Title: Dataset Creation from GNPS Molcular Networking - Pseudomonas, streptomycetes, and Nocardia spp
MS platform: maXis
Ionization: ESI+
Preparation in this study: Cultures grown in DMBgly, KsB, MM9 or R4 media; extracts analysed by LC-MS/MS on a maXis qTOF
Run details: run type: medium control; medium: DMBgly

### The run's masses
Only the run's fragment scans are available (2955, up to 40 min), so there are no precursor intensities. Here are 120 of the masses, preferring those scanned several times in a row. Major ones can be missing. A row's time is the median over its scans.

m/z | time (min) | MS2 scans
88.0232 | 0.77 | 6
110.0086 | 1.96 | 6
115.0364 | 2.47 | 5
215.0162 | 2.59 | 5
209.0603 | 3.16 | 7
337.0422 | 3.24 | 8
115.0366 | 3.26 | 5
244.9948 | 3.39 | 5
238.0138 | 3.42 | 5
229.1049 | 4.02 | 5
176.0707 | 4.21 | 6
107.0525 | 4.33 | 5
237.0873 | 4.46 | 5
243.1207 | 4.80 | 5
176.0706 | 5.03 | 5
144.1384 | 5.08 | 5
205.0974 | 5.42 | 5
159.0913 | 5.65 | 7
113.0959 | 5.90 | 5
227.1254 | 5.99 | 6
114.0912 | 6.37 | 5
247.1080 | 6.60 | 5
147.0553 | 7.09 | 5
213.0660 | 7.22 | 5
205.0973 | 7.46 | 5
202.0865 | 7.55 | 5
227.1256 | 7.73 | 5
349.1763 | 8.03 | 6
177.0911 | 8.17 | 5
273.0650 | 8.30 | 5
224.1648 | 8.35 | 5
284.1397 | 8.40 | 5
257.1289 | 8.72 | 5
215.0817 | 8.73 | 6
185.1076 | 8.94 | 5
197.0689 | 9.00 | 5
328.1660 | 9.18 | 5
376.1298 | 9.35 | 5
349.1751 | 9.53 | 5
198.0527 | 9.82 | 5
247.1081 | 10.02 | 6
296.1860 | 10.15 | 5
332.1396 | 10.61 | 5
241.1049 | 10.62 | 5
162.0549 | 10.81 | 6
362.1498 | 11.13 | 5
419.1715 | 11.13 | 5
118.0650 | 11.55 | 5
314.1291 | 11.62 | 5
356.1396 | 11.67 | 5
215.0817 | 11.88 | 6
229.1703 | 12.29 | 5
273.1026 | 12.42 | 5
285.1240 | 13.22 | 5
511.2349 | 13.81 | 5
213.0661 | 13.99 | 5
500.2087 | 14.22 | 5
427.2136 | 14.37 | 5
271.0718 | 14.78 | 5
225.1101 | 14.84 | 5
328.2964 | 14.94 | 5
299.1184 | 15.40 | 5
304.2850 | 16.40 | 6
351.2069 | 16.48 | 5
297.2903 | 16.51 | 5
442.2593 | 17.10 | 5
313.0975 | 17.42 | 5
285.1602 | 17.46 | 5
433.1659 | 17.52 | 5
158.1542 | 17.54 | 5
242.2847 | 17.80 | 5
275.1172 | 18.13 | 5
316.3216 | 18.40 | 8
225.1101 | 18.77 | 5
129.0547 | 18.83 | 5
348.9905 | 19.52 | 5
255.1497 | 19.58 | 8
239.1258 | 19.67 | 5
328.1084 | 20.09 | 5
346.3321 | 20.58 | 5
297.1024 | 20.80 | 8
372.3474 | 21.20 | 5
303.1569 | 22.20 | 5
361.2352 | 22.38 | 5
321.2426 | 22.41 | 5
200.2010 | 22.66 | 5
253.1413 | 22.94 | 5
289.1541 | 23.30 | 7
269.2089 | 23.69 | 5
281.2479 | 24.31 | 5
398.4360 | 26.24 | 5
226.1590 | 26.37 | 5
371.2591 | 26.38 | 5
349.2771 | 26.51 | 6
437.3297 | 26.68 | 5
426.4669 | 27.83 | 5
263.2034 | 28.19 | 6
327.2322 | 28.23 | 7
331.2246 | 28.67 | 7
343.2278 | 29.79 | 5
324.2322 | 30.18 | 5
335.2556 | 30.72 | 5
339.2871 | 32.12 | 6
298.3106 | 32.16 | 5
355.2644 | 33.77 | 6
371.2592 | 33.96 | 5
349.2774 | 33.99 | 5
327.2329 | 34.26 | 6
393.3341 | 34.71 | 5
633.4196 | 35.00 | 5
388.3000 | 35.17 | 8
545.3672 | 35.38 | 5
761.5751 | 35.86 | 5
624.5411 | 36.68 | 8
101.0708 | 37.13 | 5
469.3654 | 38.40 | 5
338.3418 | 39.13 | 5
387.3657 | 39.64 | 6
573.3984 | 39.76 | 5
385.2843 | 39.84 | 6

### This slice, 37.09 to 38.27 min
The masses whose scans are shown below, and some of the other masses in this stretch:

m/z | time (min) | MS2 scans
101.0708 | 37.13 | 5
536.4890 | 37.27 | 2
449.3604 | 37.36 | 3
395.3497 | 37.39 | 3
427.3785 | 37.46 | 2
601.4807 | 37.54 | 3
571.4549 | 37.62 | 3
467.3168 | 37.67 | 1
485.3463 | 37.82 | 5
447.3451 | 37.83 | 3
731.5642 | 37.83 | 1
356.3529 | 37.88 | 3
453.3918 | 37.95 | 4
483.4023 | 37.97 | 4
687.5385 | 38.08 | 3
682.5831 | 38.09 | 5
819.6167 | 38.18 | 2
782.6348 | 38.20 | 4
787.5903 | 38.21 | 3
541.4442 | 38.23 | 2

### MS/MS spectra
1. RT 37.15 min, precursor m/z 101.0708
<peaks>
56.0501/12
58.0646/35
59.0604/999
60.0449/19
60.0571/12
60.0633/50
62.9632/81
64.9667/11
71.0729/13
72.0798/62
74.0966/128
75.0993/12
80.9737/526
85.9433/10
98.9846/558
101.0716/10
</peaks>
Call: C4H9N2O+; most likely C4H8N2O as [M+H]+. No structure assigned. Much of the strong signal is not assigned to this ion.

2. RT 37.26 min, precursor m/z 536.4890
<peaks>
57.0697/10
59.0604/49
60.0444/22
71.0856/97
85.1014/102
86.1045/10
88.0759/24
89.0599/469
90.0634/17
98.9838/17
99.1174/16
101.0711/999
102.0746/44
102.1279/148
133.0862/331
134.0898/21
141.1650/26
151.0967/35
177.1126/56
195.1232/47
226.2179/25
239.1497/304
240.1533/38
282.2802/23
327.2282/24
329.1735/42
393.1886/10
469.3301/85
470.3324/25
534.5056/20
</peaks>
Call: Low-mass fragments fit 133.0862 C6H13O3+, 102.1279 C6H16N+, 101.0711 C4H9N2O+, 89.0599 C4H9O2+, 85.1014 C6H13+, 71.0856 C5H11+. Formula: undetermined. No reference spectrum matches.

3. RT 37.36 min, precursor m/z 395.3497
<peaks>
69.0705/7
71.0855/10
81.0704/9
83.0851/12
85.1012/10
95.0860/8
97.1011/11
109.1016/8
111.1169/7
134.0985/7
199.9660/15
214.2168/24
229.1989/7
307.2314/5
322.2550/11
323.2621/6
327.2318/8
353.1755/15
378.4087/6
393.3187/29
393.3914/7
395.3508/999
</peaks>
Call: Low-mass fragments fit 111.1169 C8H15+, 109.1016 C8H13+, 97.1011 C7H13+, 95.0860 C7H11+, 85.1012 C6H13+, 83.0851 C6H11+, 81.0704 C6H9+, 71.0855 C5H11+, 69.0705 C5H9+. Formula: undetermined. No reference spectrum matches.

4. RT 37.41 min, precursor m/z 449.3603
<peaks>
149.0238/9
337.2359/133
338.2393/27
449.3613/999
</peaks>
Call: C26H50NaO4+; most likely C26H50O4 as [M+Na]+. No structure assigned. Likely class: Fatty Acyls.
Fragment ions: 449.3613 = C26H50NaO4+ precursor; 337.2359 = C18H34NaO4+ (loss of C8H16)
Candidates for C26H50O4 [M+Na]+, with the chance of each: Dioctyl sebacate, CCCCCCCCOC(=O)CCCCCCCCC(=O)OCCCCCCCC: 34%; bis (2ethylhexyl) sebacate, CCCCC(CC)COC(=O)CCCCCCCCC(=O)OCC(CC)CCCC: 13%; bis(6-methylheptyl) decanedioate, CC(C)CCCCCOC(=O)CCCCCCCCC(=O)OCCCCCC(C)C: 5%; dioctan-2-yl decanedioate, CCCCCCC(C)OC(=O)CCCCCCCCC(=O)OC(C)CCCCCC: 3%; not listed: 45%

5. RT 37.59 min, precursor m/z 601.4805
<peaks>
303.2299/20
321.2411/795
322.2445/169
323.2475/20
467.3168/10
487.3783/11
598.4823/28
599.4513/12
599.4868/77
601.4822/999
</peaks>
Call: C36H66NaO5+; most likely C36H66O5 as [M+Na]+. No structure assigned.
Fragment ions: 601.4822 = C36H66NaO5+ precursor; 321.2411 = C18H34NaO3+
Candidates for C36H66O5 [M+Na]+, with the chance of each: CCCCCCC(O)CC=CCCCCCCCC(=O)OC(=O)CCCCCCCC=CCC(O)CCCCCC: 7%; 12-[(12R)-12-hydroxyoctadec-9-enoyl]oxyoctadec-2-enoic acid, CCCCCCC(O)CC=CCCCCCCCC(=O)OC(CCCCCC)CCCCCCCCC=CC(=O)O: 6%; not listed: 87%

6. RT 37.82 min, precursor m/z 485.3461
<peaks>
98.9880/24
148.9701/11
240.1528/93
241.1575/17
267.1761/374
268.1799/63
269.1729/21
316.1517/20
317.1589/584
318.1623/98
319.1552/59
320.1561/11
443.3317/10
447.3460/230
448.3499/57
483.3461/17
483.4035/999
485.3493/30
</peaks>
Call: Ion formula probably C26H54NaO2S2+.

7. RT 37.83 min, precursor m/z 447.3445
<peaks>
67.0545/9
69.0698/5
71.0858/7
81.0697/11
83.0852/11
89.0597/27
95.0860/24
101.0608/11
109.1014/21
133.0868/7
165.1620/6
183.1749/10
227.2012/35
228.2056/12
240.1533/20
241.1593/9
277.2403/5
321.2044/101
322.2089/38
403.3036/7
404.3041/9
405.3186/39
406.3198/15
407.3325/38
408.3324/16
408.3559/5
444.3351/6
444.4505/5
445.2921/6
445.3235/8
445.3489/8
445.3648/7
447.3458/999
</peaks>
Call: Low-mass fragments fit 133.0868 C6H13O3+, 109.1014 C8H13+, 95.0860 C7H11+, 89.0597 C4H9O2+, 83.0852 C6H11+, 81.0697 C6H9+, 71.0858 C5H11+, 69.0698 C5H9+, 67.0545 C5H7+. Formula: undetermined. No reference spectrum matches.

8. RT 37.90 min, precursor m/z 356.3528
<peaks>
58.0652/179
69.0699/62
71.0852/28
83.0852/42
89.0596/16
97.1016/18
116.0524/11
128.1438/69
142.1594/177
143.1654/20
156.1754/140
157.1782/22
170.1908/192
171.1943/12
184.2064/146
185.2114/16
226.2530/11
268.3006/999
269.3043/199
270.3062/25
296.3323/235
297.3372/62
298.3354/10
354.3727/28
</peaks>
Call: C22H46NO2+; most likely C22H45NO2 as [M+H]+. No structure assigned.
Fragment ions: 296.3323 = C20H42N+ (loss of C2H4O2); 268.3006 = C18H38N+ (loss of C4H8O2); 184.2064 = C12H26N+ (loss of C10H20O2); 170.1908 = C11H24N+ (loss of C11H22O2); 156.1754 = C10H22N+; 142.1594 = C9H20N+; 128.1438 = C8H18N+; 83.0852 = C6H11+; 69.0699 = C5H9+; 58.0652 = C3H8N+

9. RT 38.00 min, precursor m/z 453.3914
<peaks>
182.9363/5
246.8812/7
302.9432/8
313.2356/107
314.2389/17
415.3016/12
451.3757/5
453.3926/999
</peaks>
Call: Ion formula probably C26H54NaO4+.
Fragment ions: 453.3926 = C26H54NaO4+ precursor; 313.2356 = C16H34NaO4+ (loss of C10H20)
Candidates for C26H54O4 [M+Na]+, with the chance of each: 1-[2-[2-(2-decoxyethoxy)ethoxy]ethoxy]decane, CCCCCCCCCCOCCOCCOCCOCCCCCCCCCC: 12%; not listed: 88%

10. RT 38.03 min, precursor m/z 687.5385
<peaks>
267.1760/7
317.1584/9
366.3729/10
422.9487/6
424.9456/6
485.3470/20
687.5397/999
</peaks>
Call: C37H76NaO9+; most likely C37H76O9 as [M+Na]+. No structure assigned. Likely class: Organooxygen compounds. This ion alone may not settle the call.
Fragment ions: 687.5397 = C37H76NaO9+ precursor; 485.3470 = C25H50NaO7+; 317.1584 = C13H26NaO7+; 267.1760 = C19H23O+

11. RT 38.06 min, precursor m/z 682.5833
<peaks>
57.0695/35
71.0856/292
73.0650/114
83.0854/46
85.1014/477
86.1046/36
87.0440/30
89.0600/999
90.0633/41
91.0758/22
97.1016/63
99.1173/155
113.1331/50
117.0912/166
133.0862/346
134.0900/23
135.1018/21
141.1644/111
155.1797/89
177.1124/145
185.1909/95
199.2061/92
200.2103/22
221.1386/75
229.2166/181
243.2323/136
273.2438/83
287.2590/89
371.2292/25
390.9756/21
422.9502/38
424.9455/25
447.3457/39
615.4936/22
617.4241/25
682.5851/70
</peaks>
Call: Appears at about the same time as scan 10, and the two masses fit one molecule, C37H76O9, as [M+Na]+ there and [M+NH4]+ here. So this ion is probably C37H80NO9+.
Fragment ions: 682.5851 = C37H80NO9+ precursor; 287.2590 = C17H35O3+; 273.2438 = C16H33O3+; 243.2323 = C15H31O2+; 229.2166 = C14H29O2+; 199.2061 = C13H27O+; 185.1909 = C12H25O+; 155.1797 = C11H23+; 141.1644 = C10H21+; 117.0912 = C6H13O2+; 113.1331 = C8H17+; 99.1173 = C7H15+; 97.1016 = C7H13+; 85.1014 = C6H13+; 83.0854 = C6H11+; 73.0650 = C4H9O+; 71.0856 = C5H11+
Candidates for C37H76O9 [M+NH4]+, with the chance of each: CCCCCCCCCCCOCCOCCOCCOCCOCCOCCOCCOCCOCCCCCCCCCC (in silico): 12%; not listed: 88%

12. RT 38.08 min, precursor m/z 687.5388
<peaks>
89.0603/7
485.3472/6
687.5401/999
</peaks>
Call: Ion formula probably C37H76NaO9+. This ion alone may not settle the call.
Fragment ions: 687.5401 = C37H76NaO9+ precursor; 485.3472 = C25H50NaO7+

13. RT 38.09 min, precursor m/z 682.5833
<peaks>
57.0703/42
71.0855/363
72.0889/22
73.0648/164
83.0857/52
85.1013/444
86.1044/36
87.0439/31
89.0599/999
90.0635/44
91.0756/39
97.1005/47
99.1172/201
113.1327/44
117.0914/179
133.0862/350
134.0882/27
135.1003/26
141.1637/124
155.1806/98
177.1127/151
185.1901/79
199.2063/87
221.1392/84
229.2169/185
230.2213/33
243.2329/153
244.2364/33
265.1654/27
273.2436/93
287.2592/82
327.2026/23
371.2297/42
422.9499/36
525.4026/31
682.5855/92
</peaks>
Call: Appears at about the same time as scan 10, and together they fit one molecule, C37H76O9, as [M+Na]+ there and [M+NH4]+ here. That would make the ion C37H80NO9+.
Fragment ions: 682.5855 = C37H80NO9+ precursor; 371.2297 = C16H35O9+; 287.2592 = C17H35O3+; 273.2436 = C16H33O3+; 243.2329 = C15H31O2+; 229.2169 = C14H29O2+; 199.2063 = C13H27O+; 185.1901 = C12H25O+; 155.1806 = C11H23+; 141.1637 = C10H21+; 117.0914 = C6H13O2+; 113.1327 = C8H17+; 99.1172 = C7H15+; 97.1005 = C7H13+; 85.1013 = C6H13+; 83.0857 = C6H11+; 73.0648 = C4H9O+; 71.0855 = C5H11+; 57.0703 = C4H9+
Candidates for C37H76O9 [M+NH4]+, with the chance of each: CCCCCCCCCCCOCCOCCOCCOCCOCCOCCOCCOCCOCCCCCCCCCC (in silico): 12%; not listed: 88%

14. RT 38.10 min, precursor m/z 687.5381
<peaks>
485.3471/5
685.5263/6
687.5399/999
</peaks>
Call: The ion is C37H76NaO9+. This ion alone may not settle the call.

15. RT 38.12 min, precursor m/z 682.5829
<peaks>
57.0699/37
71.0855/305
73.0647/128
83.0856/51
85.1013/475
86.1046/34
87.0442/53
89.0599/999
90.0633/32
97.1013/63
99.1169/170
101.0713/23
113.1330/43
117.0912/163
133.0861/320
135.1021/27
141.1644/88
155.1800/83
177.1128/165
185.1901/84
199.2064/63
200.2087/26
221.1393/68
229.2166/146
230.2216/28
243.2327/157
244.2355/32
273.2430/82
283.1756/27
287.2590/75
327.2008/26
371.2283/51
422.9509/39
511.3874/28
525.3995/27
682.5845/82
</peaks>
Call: Comes out with scan 10, and the two masses fit one molecule, C37H76O9, as [M+Na]+ there and [M+NH4]+ here. The ion is then C37H80NO9+.
Fragment ions: 682.5845 = C37H80NO9+ precursor; 371.2283 = C16H35O9+; 287.2590 = C17H35O3+; 273.2430 = C16H33O3+; 243.2327 = C15H31O2+; 229.2166 = C14H29O2+; 199.2064 = C13H27O+; 185.1901 = C12H25O+; 155.1800 = C11H23+; 141.1644 = C10H21+; 117.0912 = C6H13O2+; 113.1330 = C8H17+; 99.1169 = C7H15+; 97.1013 = C7H13+; 87.0442 = C4H7O2+; 85.1013 = C6H13+; 83.0856 = C6H11+; 73.0647 = C4H9O+; 71.0855 = C5H11+
Candidates for C37H76O9 [M+NH4]+, with the chance of each: CCCCCCCCCCCOCCOCCOCCOCCOCCOCCOCCOCCOCCCCCCCCCC (in silico): 12%; not listed: 88%

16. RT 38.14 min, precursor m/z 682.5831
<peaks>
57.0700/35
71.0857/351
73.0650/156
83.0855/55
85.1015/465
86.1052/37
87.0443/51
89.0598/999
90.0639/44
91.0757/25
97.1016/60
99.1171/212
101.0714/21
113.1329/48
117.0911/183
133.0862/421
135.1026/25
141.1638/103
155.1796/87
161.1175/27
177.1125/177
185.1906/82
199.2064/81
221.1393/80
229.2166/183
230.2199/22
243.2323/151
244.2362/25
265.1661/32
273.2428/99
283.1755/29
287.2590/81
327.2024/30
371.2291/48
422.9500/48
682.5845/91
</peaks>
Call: Elutes with scan 10, and the two masses fit one molecule, C37H76O9, as [M+Na]+ there and [M+NH4]+ here. The ion is then C37H80NO9+.
Fragment ions: 682.5845 = C37H80NO9+ precursor; 371.2291 = C16H35O9+; 287.2590 = C17H35O3+; 273.2428 = C16H33O3+; 243.2323 = C15H31O2+; 229.2166 = C14H29O2+; 199.2064 = C13H27O+; 185.1906 = C12H25O+; 155.1796 = C11H23+; 141.1638 = C10H21+; 117.0911 = C6H13O2+; 113.1329 = C8H17+; 99.1171 = C7H15+; 97.1016 = C7H13+; 87.0443 = C4H7O2+; 85.1015 = C6H13+; 83.0855 = C6H11+; 73.0650 = C4H9O+; 71.0857 = C5H11+
Candidates for C37H76O9 [M+NH4]+, with the chance of each: CCCCCCCCCCCOCCOCCOCCOCCOCCOCCOCCOCCOCCCCCCCCCC (in silico): 12%; not listed: 88%

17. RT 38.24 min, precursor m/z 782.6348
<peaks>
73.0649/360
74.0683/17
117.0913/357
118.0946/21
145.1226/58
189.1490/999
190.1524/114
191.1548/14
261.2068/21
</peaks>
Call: Low-mass fragments fit 145.1226 C8H17O2+, 117.0913 C6H13O2+, 73.0649 C4H9O+. Formula: undetermined. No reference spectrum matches.

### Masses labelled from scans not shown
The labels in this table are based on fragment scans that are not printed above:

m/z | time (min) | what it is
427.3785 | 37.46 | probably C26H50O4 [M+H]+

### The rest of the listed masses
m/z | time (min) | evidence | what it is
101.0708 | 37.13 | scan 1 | probably C4H8N2O [M+H]+ (the spectrum may be mixed)
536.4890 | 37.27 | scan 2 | unassigned
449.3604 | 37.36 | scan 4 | probably C26H50O4 [M+Na]+
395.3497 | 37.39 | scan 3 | unassigned
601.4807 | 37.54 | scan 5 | probably C36H66O5 [M+Na]+
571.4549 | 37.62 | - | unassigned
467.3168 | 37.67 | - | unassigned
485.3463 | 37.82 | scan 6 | tentatively C26H54NaO2S2+
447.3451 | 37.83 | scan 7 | unassigned
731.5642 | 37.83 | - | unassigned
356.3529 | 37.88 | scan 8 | probably C22H45NO2 [M+H]+
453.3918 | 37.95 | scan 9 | tentatively C26H54NaO4+
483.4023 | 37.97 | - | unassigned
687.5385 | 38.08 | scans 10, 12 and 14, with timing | probably [M+Na]+ of the molecule that gives 682.5831 (C37H76O9)
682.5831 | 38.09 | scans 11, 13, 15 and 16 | probably C37H76O9 [M+NH4]+
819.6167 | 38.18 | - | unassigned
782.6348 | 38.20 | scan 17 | unassigned
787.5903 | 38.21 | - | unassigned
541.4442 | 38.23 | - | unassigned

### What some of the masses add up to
- At 38.09 min, 2 masses probably come from one molecule, C37H76O9: 682.5831 [M+NH4]+ and 687.5385 [M+Na]+.